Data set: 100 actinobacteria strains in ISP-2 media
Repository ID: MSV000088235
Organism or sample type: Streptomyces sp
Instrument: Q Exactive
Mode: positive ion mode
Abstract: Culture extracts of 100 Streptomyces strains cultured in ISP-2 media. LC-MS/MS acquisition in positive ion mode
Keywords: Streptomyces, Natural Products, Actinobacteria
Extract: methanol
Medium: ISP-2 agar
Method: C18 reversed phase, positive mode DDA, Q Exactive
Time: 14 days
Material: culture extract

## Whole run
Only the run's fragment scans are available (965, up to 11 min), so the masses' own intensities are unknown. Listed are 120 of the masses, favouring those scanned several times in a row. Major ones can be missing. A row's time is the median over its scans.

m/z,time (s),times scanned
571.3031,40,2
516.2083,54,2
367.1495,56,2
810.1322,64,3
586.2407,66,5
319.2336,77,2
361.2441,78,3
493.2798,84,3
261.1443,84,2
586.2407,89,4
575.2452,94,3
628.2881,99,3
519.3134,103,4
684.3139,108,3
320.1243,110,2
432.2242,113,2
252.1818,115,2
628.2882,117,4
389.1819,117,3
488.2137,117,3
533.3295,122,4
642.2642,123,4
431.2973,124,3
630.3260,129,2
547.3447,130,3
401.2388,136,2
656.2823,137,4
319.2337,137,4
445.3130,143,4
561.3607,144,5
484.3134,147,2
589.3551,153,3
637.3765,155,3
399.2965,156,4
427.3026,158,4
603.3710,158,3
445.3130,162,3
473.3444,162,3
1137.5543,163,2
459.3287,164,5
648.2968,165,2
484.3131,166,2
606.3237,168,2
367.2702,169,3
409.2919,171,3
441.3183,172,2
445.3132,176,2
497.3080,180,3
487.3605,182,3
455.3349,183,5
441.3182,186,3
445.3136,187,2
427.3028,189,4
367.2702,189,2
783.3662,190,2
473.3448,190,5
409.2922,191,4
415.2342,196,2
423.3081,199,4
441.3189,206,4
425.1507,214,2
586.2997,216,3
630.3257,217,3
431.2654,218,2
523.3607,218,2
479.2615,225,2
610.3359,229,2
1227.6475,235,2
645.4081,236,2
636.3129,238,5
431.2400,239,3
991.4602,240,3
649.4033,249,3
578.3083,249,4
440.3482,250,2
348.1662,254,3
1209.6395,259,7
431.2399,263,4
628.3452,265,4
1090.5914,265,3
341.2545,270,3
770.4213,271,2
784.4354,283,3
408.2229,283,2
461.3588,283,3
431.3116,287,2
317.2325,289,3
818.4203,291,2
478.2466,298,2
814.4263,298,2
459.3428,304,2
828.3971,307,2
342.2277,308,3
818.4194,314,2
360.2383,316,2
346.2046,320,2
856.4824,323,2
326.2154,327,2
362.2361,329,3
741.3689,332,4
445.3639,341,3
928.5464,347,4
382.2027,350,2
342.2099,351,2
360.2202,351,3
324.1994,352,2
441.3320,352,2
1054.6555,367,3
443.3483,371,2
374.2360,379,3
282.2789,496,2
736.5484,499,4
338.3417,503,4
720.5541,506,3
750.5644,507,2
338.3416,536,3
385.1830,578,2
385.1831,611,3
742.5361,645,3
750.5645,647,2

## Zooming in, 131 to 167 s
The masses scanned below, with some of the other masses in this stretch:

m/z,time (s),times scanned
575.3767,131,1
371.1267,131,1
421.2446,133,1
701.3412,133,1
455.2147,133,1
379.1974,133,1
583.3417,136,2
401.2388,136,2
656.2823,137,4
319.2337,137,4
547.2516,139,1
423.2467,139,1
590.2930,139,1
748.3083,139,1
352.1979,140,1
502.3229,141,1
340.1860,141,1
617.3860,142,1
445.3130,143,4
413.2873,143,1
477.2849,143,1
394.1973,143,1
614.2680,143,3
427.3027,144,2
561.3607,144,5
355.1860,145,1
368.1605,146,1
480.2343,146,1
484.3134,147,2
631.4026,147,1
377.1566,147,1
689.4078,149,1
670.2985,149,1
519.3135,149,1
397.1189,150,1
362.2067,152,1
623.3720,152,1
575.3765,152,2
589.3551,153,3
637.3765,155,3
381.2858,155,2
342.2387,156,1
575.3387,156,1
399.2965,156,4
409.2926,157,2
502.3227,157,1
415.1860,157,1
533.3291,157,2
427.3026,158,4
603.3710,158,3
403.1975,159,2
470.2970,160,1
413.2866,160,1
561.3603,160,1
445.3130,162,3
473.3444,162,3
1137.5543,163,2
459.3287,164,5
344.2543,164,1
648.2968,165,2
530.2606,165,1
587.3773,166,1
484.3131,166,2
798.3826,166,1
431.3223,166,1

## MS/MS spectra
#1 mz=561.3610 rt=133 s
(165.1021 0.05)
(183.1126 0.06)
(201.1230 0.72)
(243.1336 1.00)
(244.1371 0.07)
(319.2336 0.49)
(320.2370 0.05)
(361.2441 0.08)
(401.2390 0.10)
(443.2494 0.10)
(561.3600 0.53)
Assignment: Assigned product ions: 243.1336 C11H19N2O4+, 201.1230 C9H17N2O3+. C25H48N6O8, seen as [M+H]+. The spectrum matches deferoxamine, CC(=O)N(O)CCCCCNC(=O)CCC(=O)N(O)CCCCCNC(=O)CCC(=O)N(O)CCCCCN (MSI level 2).

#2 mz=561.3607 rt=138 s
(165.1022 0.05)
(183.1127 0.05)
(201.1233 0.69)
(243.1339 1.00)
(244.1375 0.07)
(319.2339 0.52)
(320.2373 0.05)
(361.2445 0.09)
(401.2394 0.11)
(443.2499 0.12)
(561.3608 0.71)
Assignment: Assigned ions: 443.2499 C20H35N4O7+, 401.2394 C18H33N4O6+, 361.2445 C16H33N4O5+, 319.2339 C14H31N4O4+, 201.1233 C9H17N2O3+, 183.1127 C9H15N2O2+. C25H48N6O8, seen as [M+H]+. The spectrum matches deferoxamine, CC(=O)N(O)CCCCCNC(=O)CCC(=O)N(O)CCCCCNC(=O)CCC(=O)N(O)CCCCCN (MSI level 2).

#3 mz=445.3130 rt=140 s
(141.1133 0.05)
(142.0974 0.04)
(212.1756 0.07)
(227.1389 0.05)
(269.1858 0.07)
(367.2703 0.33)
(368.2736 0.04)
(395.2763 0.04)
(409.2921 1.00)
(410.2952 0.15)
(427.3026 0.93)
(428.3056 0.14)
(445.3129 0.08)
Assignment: Ion formula C20H41N6O5+; adduct and structure open. Another ion of the same compound would help confirm this.

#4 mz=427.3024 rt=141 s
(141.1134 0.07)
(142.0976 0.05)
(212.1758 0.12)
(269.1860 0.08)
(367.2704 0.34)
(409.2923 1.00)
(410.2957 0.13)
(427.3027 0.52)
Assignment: The precursor loses H2O (water) to 409.2923. Formula C20H38N6O4, ion [M+H]+. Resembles leupeptin (CC(=O)NC(CC(C)C)C(=O)NC(CC(C)C)C(=O)NC(C=O)CCCN=C(N)N) but not peak for peak; possibly an isomer. Compound class: Carboxylic acids and derivatives.

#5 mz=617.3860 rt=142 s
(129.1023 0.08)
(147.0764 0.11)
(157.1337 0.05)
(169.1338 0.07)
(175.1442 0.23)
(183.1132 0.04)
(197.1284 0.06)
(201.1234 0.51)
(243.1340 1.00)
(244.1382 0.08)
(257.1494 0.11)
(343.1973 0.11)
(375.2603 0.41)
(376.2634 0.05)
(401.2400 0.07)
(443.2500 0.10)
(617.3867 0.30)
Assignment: Assigned ions: 375.2603 C17H35N4O5+, 201.1234 C9H17N2O3+, 175.1442 C8H19N2O2+. Tentatively CCC(=O)NCCCCCN(O)C(=O)CCC(=O)NCCCCCN(O)C(=O)CCC(=O)NCCCCCN(O)C(C)=O or a related isomer (C28H52N6O9, [M+H]+). Class: Fatty Acyls.
Ranked candidates for C28H52N6O9 [M+H]+:
  CCC(=O)NCCCCCN(O)C(=O)CCC(=O)NCCCCCN(O)C(=O)CCC(=O)NCCCCCN(O)C(C)=O 0.30
  other 0.70

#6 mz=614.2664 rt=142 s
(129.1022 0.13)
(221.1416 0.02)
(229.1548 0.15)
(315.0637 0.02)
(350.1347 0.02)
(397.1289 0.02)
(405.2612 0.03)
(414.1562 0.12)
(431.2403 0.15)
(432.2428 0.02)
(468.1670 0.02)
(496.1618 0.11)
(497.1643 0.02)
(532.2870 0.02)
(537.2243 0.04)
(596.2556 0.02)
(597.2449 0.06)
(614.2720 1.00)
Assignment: Precursor loses H2O to 596.2556.

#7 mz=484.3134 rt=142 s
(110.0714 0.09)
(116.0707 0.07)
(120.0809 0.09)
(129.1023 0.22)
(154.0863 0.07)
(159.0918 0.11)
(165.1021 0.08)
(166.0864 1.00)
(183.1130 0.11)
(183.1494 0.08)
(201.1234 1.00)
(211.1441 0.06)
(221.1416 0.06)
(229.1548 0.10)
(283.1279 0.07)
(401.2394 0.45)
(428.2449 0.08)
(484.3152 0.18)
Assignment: Fragments: 401.2394 C18H33N4O6+, 201.1234 C9H17N2O3+, 166.0864 C9H12NO2+, 129.1023 C6H13N2O+. Likely formula C23H41N5O6 ([M+H]+, ion C23H42N5O6+).

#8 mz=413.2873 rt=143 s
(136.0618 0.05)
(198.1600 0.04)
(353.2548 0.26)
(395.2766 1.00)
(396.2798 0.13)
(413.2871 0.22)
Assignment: Neutral losses: H2O (water) to 395.2766. C19H36N6O4, [M+H]+: Leupeptin analogue LVR (or VLR) or an isomer (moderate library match). CC(=O)NC(CC(C)C)C(=O)NC(C(=O)NC(C=O)CCCN=C(N)N)C(C)C. (Carboxylic acids and derivatives)

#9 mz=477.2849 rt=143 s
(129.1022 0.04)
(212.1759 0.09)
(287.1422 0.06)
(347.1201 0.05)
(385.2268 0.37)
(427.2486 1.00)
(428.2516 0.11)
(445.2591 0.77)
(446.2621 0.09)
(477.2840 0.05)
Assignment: Tentative composition C23H37N6O5+. Possibly formed in the source.

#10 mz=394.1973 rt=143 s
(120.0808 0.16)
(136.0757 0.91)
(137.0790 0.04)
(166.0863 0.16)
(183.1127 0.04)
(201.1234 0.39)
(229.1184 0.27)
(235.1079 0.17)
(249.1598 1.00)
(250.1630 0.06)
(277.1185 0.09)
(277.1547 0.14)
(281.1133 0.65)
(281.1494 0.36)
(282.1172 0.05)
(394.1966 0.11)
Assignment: Likely Glu-Val-Phe, CC(C)C(NC(=O)C(N)CCC(=O)O)C(=O)NC(Cc1ccccc1)C(=O)O or a close isomer (C19H27N3O6, [M+H]+). A better scan would help confirm this.

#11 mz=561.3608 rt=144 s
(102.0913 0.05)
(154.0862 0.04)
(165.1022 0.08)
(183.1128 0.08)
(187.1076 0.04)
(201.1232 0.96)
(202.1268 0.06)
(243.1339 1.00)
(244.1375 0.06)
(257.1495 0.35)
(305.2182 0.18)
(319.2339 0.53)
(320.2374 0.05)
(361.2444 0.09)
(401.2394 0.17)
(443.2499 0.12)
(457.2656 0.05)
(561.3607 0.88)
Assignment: Assigned product ions: 243.1339 C11H19N2O4+, 201.1232 C9H17N2O3+. deferoxamine, C25H48N6O8, [M+H]+, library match (level 2). SMILES C(CC(=O)N(O)CCCCCNC(=O)CCC(=O)N(O)CCCCCN)C(=O)NCCCCCN(O)C(C)=O. Belongs to Organic acids and derivatives / Carboxylic acids and derivatives.

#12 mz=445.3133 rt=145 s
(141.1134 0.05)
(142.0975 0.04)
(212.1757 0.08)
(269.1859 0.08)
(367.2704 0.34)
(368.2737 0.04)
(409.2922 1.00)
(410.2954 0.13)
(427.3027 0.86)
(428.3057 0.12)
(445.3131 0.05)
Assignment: Ion formula C20H41N6O5+; adduct and structure open. Another ion of the same compound would help confirm this.

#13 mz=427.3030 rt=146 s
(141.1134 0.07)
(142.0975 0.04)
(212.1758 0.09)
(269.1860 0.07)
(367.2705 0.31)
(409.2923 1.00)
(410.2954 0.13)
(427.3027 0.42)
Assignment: Assigned ions: 409.2923 C20H37N6O3+, 367.2705 C19H35N4O3+, 269.1860 C14H25N2O3+, 212.1758 C11H22N3O+. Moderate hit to leupeptin, CC(=O)NC(CC(C)C)C(=O)NC(CC(C)C)C(=O)NC(C=O)CCCN=C(N)N; C20H38N6O4 as [M+H]+. The formula is firmer than the structure.

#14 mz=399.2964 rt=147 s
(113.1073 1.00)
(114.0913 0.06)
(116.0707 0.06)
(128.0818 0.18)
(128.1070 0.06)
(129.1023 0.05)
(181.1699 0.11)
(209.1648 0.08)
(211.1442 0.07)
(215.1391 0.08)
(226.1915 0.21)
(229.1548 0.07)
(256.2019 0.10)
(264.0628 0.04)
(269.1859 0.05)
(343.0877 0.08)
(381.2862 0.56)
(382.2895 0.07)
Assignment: Fragments: 381.2862 C20H37N4O3+, 256.2019 C13H26N3O2+, 226.1915 C12H24N3O+, 181.1699 C11H21N2+, 128.0818 C5H10N3O+, 113.1073 C6H13N2+. Likely formula C20H38N4O4 ([M+H]+, ion C20H39N4O4+). Class: Carboxylic acids and derivatives.
Ranked candidates for C20H38N4O4 [M+H]+:
  CC(=O)NC(CC(C)C)C(=O)NC(CC(C)C)C(=O)NC(C=O)CCCCN 0.09
  CCC(C)C(NC(C)=O)C(=O)NC(CC(C)C)C(=O)NC(C=O)CCCCN 0.04
  CCC(C)C(NC(=O)C(CC(C)C)NC(C)=O)C(=O)NC(C=O)CCCCN 0.04
  other 0.83

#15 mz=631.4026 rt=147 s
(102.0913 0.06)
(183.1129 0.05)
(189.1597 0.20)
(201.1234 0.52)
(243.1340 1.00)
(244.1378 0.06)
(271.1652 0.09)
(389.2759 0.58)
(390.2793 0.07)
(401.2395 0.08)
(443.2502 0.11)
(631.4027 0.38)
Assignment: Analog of deferoxamine (CC(=O)N(O)CCCCCNC(=O)CCC(=O)N(O)CCCCCNC(=O)CCC(=O)N(O)CCCCCN); mass difference +70.0419, +C4H6O. Ion C29H55N6O9+, neutral C29H54N6O9. The scaffold is a hypothesis.

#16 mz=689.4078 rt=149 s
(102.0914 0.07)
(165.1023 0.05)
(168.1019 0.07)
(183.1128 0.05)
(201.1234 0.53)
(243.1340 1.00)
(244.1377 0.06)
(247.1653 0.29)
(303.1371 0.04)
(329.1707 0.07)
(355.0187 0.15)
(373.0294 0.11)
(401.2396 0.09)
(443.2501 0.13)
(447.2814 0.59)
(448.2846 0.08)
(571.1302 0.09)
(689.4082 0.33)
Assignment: Assigned ions: 447.2814 C20H39N4O7+, 201.1234 C9H17N2O3+, 102.0914 C5H12NO+. Likely formula C31H56N6O11 ([M+H]+, ion C31H57N6O11+). Class: Fatty Acyls.

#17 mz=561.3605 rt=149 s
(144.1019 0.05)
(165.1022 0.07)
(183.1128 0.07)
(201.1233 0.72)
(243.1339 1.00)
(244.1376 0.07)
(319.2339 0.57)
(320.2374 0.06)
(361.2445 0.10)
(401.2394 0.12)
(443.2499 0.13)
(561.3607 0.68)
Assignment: Assigned product ions: 443.2499 C20H35N4O7+, 401.2394 C18H33N4O6+, 361.2445 C16H33N4O5+, 319.2339 C14H31N4O4+, 201.1233 C9H17N2O3+, 165.1022 C9H13N2O+. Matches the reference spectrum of deferoxamine. Formula C25H48N6O8, ion [M+H]+, structure CC(=O)N(O)CCCCCNC(=O)CCC(=O)N(O)CCCCCNC(=O)CCC(=O)N(O)CCCCCN.

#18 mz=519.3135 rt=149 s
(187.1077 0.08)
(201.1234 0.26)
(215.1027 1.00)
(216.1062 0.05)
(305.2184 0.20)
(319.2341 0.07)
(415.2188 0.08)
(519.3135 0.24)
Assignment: Peaks explained: 215.1027 C9H15N2O4+, 201.1234 C9H17N2O3+. Likely formula C22H42N6O8 ([M+H]+, ion C22H43N6O8+).

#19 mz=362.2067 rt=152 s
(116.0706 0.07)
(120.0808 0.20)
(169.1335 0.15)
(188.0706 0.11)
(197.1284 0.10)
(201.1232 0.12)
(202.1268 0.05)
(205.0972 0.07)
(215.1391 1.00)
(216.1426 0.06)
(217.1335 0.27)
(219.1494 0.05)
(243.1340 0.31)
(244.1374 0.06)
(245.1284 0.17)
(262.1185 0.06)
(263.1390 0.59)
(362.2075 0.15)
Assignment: Likely formula C19H27N3O4 ([M+H]+, ion C19H28N3O4+).
Ranked candidates for C19H27N3O4 [M+H]+:
  Val-Pro-Phe, CC(C)C(N)C(=O)N1CCCC1C(=O)NC(Cc1ccccc1)C(=O)O 0.49
  Val-Phe-Pro, CC(C)C(N)C(=O)NC(Cc1ccccc1)C(=O)N1CCCC1C(=O)O 0.04
  Phe-Pro-Val, CC(C)C(NC(=O)C1CCCN1C(=O)C(N)Cc1ccccc1)C(=O)O 0.04
  other 0.43

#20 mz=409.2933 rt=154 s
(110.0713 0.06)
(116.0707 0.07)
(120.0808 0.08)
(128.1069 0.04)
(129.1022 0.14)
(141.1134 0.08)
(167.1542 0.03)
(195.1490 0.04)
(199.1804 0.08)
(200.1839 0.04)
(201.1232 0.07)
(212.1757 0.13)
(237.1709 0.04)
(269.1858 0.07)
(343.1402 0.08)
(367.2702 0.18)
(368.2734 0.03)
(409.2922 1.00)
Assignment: Ion formula C20H37N6O3+; adduct and structure open. Class: Carboxylic acids and derivatives. A better scan would help confirm this.
Ranked candidates for C20H38N6O4 [M+H-H2O]+:
  leupeptin, CC(=O)NC(CC(C)C)C(=O)NC(CC(C)C)C(=O)NC(C=O)CCCNC(=N)N 0.23
  other 0.77

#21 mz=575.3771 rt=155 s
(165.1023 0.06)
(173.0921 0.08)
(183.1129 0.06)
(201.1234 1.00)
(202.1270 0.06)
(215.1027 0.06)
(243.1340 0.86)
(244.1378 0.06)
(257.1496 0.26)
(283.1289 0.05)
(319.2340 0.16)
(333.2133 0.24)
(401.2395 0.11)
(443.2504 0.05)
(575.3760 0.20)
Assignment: Fragment formulas: 401.2395 C18H33N4O6+, 333.2133 C14H29N4O5+, 319.2340 C14H31N4O4+, 201.1234 C9H17N2O3+, 173.0921 C7H13N2O3+, 165.1023 C9H13N2O+. Likely formula C26H50N6O8 ([M+H]+, ion C26H51N6O8+). Class: Fatty Acyls.
Ranked candidates for C26H50N6O8 [M+H]+:
  CCC(=O)N(O)CCCCCNC(=O)CCC(=O)N(O)CCCCCNC(=O)CCC(=O)N(O)CCCCCN 0.16
  other 0.84

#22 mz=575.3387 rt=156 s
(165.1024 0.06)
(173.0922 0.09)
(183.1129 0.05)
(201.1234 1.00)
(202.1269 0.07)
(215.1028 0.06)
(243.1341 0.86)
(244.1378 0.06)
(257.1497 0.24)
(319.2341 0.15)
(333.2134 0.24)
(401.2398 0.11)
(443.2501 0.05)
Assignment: Peaks explained: 401.2398 C18H33N4O6+, 333.2134 C14H29N4O5+, 319.2341 C14H31N4O4+, 201.1234 C9H17N2O3+. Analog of deferoxamine (CC(=O)N(O)CCCCCNC(=O)CCC(=O)N(O)CCCCCNC(=O)CCC(=O)N(O)CCCCCN); mass difference +13.9793, +O -H2. That gives C25H46N6O9 ([M+H]+). The formula is firmer than the structure.

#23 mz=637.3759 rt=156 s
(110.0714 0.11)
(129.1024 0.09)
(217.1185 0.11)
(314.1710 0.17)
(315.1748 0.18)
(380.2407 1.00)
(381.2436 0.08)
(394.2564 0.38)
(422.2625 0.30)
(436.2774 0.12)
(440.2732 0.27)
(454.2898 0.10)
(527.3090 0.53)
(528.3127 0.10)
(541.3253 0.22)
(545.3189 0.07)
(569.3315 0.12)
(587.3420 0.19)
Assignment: Tentative composition C27H53N6O11+. Another ion of the same compound would help confirm this.

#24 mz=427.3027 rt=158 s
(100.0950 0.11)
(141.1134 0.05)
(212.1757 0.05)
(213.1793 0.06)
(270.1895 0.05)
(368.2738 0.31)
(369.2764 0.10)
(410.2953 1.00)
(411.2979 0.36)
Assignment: Fragments: 212.1757 C11H22N3O+, 141.1134 C6H13N4+. Tentative composition C20H39N6O4+. Much of the strong signal is not assigned to this ion.

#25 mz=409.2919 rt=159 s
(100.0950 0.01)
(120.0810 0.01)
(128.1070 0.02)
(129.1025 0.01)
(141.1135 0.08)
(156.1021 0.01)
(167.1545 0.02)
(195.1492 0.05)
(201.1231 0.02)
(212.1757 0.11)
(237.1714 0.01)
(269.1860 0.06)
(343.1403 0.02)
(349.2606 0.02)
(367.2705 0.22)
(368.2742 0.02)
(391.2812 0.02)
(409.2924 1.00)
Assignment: Peaks explained: 367.2705 C19H35N4O3+, 212.1757 C11H22N3O+. Ion formula C20H37N6O3+; adduct and structure open. Class: Carboxylic acids and derivatives.
Ranked candidates for C20H38N6O4 [M+H-H2O]+:
  leupeptin, CC(=O)NC(CC(C)C)C(=O)NC(CC(C)C)C(=O)NC(C=O)CCCNC(=N)N 0.29
  other 0.71

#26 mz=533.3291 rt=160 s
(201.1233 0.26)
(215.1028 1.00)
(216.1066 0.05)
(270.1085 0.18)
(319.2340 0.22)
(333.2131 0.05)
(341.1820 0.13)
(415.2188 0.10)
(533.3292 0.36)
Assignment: Assigned ions: 415.2188 C18H31N4O7+, 341.1820 C15H25N4O5+, 319.2340 C14H31N4O4+, 270.1085 C11H16N3O5+, 215.1028 C9H15N2O4+, 201.1233 C9H17N2O3+. Likely formula C23H44N6O8 ([M+H]+, ion C23H45N6O8+). Class: Fatty Acyls.

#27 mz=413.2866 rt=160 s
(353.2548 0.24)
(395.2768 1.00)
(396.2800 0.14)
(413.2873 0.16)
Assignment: Neutral losses: H2O (water) to 395.2768. [M+H]+, C19H36N6O4, CC(=O)NC(CC(C)C)C(=O)NC(C(=O)NC(C=O)CCCN=C(N)N)C(C)C, Leupeptin analogue LVR (or VLR) [level 2] A positional isomer or stereoisomer could give the same spectrum. (Carboxylic acids and derivatives)

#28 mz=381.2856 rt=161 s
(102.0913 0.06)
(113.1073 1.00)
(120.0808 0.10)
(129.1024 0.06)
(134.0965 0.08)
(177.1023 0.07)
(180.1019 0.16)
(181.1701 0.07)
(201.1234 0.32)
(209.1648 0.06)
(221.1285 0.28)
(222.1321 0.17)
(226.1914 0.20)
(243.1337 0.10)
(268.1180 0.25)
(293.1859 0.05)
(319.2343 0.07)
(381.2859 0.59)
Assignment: Fragments: 226.1914 C12H24N3O+, 221.1285 C12H17N2O2+, 201.1234 C9H17N2O3+, 180.1019 C10H14NO2+, 120.0808 C8H10N+, 113.1073 C6H13N2+. Likely formula C20H36N4O3 ([M+H]+, ion C20H37N4O3+).

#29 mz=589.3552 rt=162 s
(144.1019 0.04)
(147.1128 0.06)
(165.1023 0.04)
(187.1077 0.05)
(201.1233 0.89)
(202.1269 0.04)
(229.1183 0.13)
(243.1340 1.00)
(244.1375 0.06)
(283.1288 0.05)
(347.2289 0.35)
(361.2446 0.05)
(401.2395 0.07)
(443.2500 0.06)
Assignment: Tentatively CC(=O)N(O)CCCCCNC(=O)CCC(=O)N(O)CCCCCNC(=O)CCC(=O)N(O)CCCCCNC=O or a related isomer (C26H48N6O9, [M+H]+).
Ranked candidates for C26H48N6O9 [M+H]+:
  CC(=O)N(O)CCCCCNC(=O)CCC(=O)N(O)CCCCCNC(=O)CCC(=O)N(O)CCCCCNC=O 0.15
  CC(=O)NCCCCN(O)C(=O)CCC(=O)NCCCCCN(O)C(=O)CCC(=O)NCCCCCN(O)C(C)=O (in silico) 0.04
  CC(=O)N(O)CCCCCNC(=O)CCC(=O)N(O)CCCCCNC(=O)CCC(=O)NCCCCC(N)C(=O)O (in silico) 0.03
  other 0.78

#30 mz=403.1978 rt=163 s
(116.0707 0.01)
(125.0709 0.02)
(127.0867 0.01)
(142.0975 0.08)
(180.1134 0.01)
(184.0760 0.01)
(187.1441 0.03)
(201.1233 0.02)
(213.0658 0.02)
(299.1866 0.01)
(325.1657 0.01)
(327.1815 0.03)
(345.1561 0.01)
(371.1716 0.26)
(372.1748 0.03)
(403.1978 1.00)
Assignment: Tentative composition C20H27N4O5+.

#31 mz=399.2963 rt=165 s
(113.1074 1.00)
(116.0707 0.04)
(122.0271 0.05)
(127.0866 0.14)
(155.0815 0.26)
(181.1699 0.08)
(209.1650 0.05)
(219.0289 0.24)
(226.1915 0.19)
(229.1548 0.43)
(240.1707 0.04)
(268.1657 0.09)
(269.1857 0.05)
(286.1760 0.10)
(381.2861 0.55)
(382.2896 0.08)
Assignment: Assigned ions: 381.2861 C20H37N4O3+, 229.1548 C11H21N2O3+, 226.1915 C12H24N3O+, 155.0815 C7H11N2O2+, 127.0866 C6H11N2O+, 113.1074 C6H13N2+. Likely formula C20H38N4O4 ([M+H]+, ion C20H39N4O4+). Class: Carboxylic acids and derivatives.
Ranked candidates for C20H38N4O4 [M+H]+:
  CC(=O)NC(CC(C)C)C(=O)NC(CC(C)C)C(=O)NC(C=O)CCCCN 0.10
  CCC(C)C(NC(C)=O)C(=O)NC(CC(C)C)C(=O)NC(C=O)CCCCN 0.04
  CCC(C)C(NC(=O)C(CC(C)C)NC(C)=O)C(=O)NC(C=O)CCCCN 0.04
  other 0.82

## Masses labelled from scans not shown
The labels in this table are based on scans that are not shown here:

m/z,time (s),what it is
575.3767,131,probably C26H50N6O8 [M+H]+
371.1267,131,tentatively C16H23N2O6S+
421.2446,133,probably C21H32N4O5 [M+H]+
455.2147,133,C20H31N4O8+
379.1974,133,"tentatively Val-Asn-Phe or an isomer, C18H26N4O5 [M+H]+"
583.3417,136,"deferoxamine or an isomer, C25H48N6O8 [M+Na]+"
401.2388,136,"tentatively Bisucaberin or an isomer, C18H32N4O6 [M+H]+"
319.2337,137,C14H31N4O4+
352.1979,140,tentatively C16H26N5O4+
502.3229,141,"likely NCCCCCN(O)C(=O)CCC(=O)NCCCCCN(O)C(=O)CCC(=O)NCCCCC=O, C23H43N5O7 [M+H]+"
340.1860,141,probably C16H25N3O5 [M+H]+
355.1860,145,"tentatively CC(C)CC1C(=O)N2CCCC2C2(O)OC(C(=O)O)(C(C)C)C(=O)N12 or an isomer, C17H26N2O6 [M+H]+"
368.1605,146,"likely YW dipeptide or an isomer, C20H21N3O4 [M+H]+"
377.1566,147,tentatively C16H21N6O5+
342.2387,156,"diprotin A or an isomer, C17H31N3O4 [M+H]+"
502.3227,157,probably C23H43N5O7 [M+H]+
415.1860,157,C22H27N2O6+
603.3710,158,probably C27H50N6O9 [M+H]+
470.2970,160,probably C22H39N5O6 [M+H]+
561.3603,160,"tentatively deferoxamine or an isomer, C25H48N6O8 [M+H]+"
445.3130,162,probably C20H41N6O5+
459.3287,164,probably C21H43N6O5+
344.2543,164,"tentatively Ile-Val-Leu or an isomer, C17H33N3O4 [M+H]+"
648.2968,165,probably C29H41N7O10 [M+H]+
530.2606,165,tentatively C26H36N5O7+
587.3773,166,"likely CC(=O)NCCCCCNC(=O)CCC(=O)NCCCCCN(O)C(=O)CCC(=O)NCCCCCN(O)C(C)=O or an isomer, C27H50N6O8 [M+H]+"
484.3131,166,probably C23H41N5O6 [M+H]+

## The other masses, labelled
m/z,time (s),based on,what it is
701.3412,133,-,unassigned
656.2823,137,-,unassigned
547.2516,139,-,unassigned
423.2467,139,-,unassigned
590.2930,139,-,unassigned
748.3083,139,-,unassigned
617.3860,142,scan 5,"tentatively CCC(=O)NCCCCCN(O)C(=O)CCC(=O)NCCCCCN(O)C(=O)CCC(=O)NCCCCCN(O)C(C)=O or an isomer, C28H52N6O9 [M+H]+"
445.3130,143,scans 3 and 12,probably C20H41N6O5+
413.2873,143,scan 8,"tentatively Leupeptin analogue LVR (or VLR) or an isomer, C19H36N6O4 [M+H]+"
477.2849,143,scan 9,tentatively C23H37N6O5+
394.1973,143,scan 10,"likely Glu-Val-Phe or an isomer, C19H27N3O6 [M+H]+"
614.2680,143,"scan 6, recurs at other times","unassigned (perhaps background, or a peak's tail)"
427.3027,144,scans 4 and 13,"tentatively leupeptin or an isomer, C20H38N6O4 [M+H]+"
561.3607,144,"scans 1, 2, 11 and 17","putatively deferoxamine, C25H48N6O8 [M+H]+"
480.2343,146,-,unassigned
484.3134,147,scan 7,probably C23H41N5O6 [M+H]+
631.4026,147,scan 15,C29H55N6O9+
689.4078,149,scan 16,probably C31H56N6O11 [M+H]+
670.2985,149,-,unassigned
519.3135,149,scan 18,probably C22H42N6O8 [M+H]+
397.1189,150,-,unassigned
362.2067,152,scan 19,probably C19H27N3O4 [M+H]+
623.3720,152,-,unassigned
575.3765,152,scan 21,probably C26H50N6O8 [M+H]+
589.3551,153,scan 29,"tentatively CC(=O)N(O)CCCCCNC(=O)CCC(=O)N(O)CCCCCNC(=O)CCC(=O)N(O)CCCCCNC=O or an isomer, C26H48N6O9 [M+H]+"
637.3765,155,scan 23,tentatively C27H53N6O11+
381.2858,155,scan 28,probably C20H36N4O3 [M+H]+
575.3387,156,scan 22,probably C25H46N6O9 [M+H]+
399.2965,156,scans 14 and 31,probably C20H38N4O4 [M+H]+
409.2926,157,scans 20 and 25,probably C20H37N6O3+
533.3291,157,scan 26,probably C23H44N6O8 [M+H]+
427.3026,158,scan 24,tentatively C20H39N6O4+ (the spectrum may be mixed)
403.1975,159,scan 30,tentatively C20H27N4O5+
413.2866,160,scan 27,"putatively Leupeptin analogue LVR (or VLR) or an isomer, C19H36N6O4 [M+H]+"
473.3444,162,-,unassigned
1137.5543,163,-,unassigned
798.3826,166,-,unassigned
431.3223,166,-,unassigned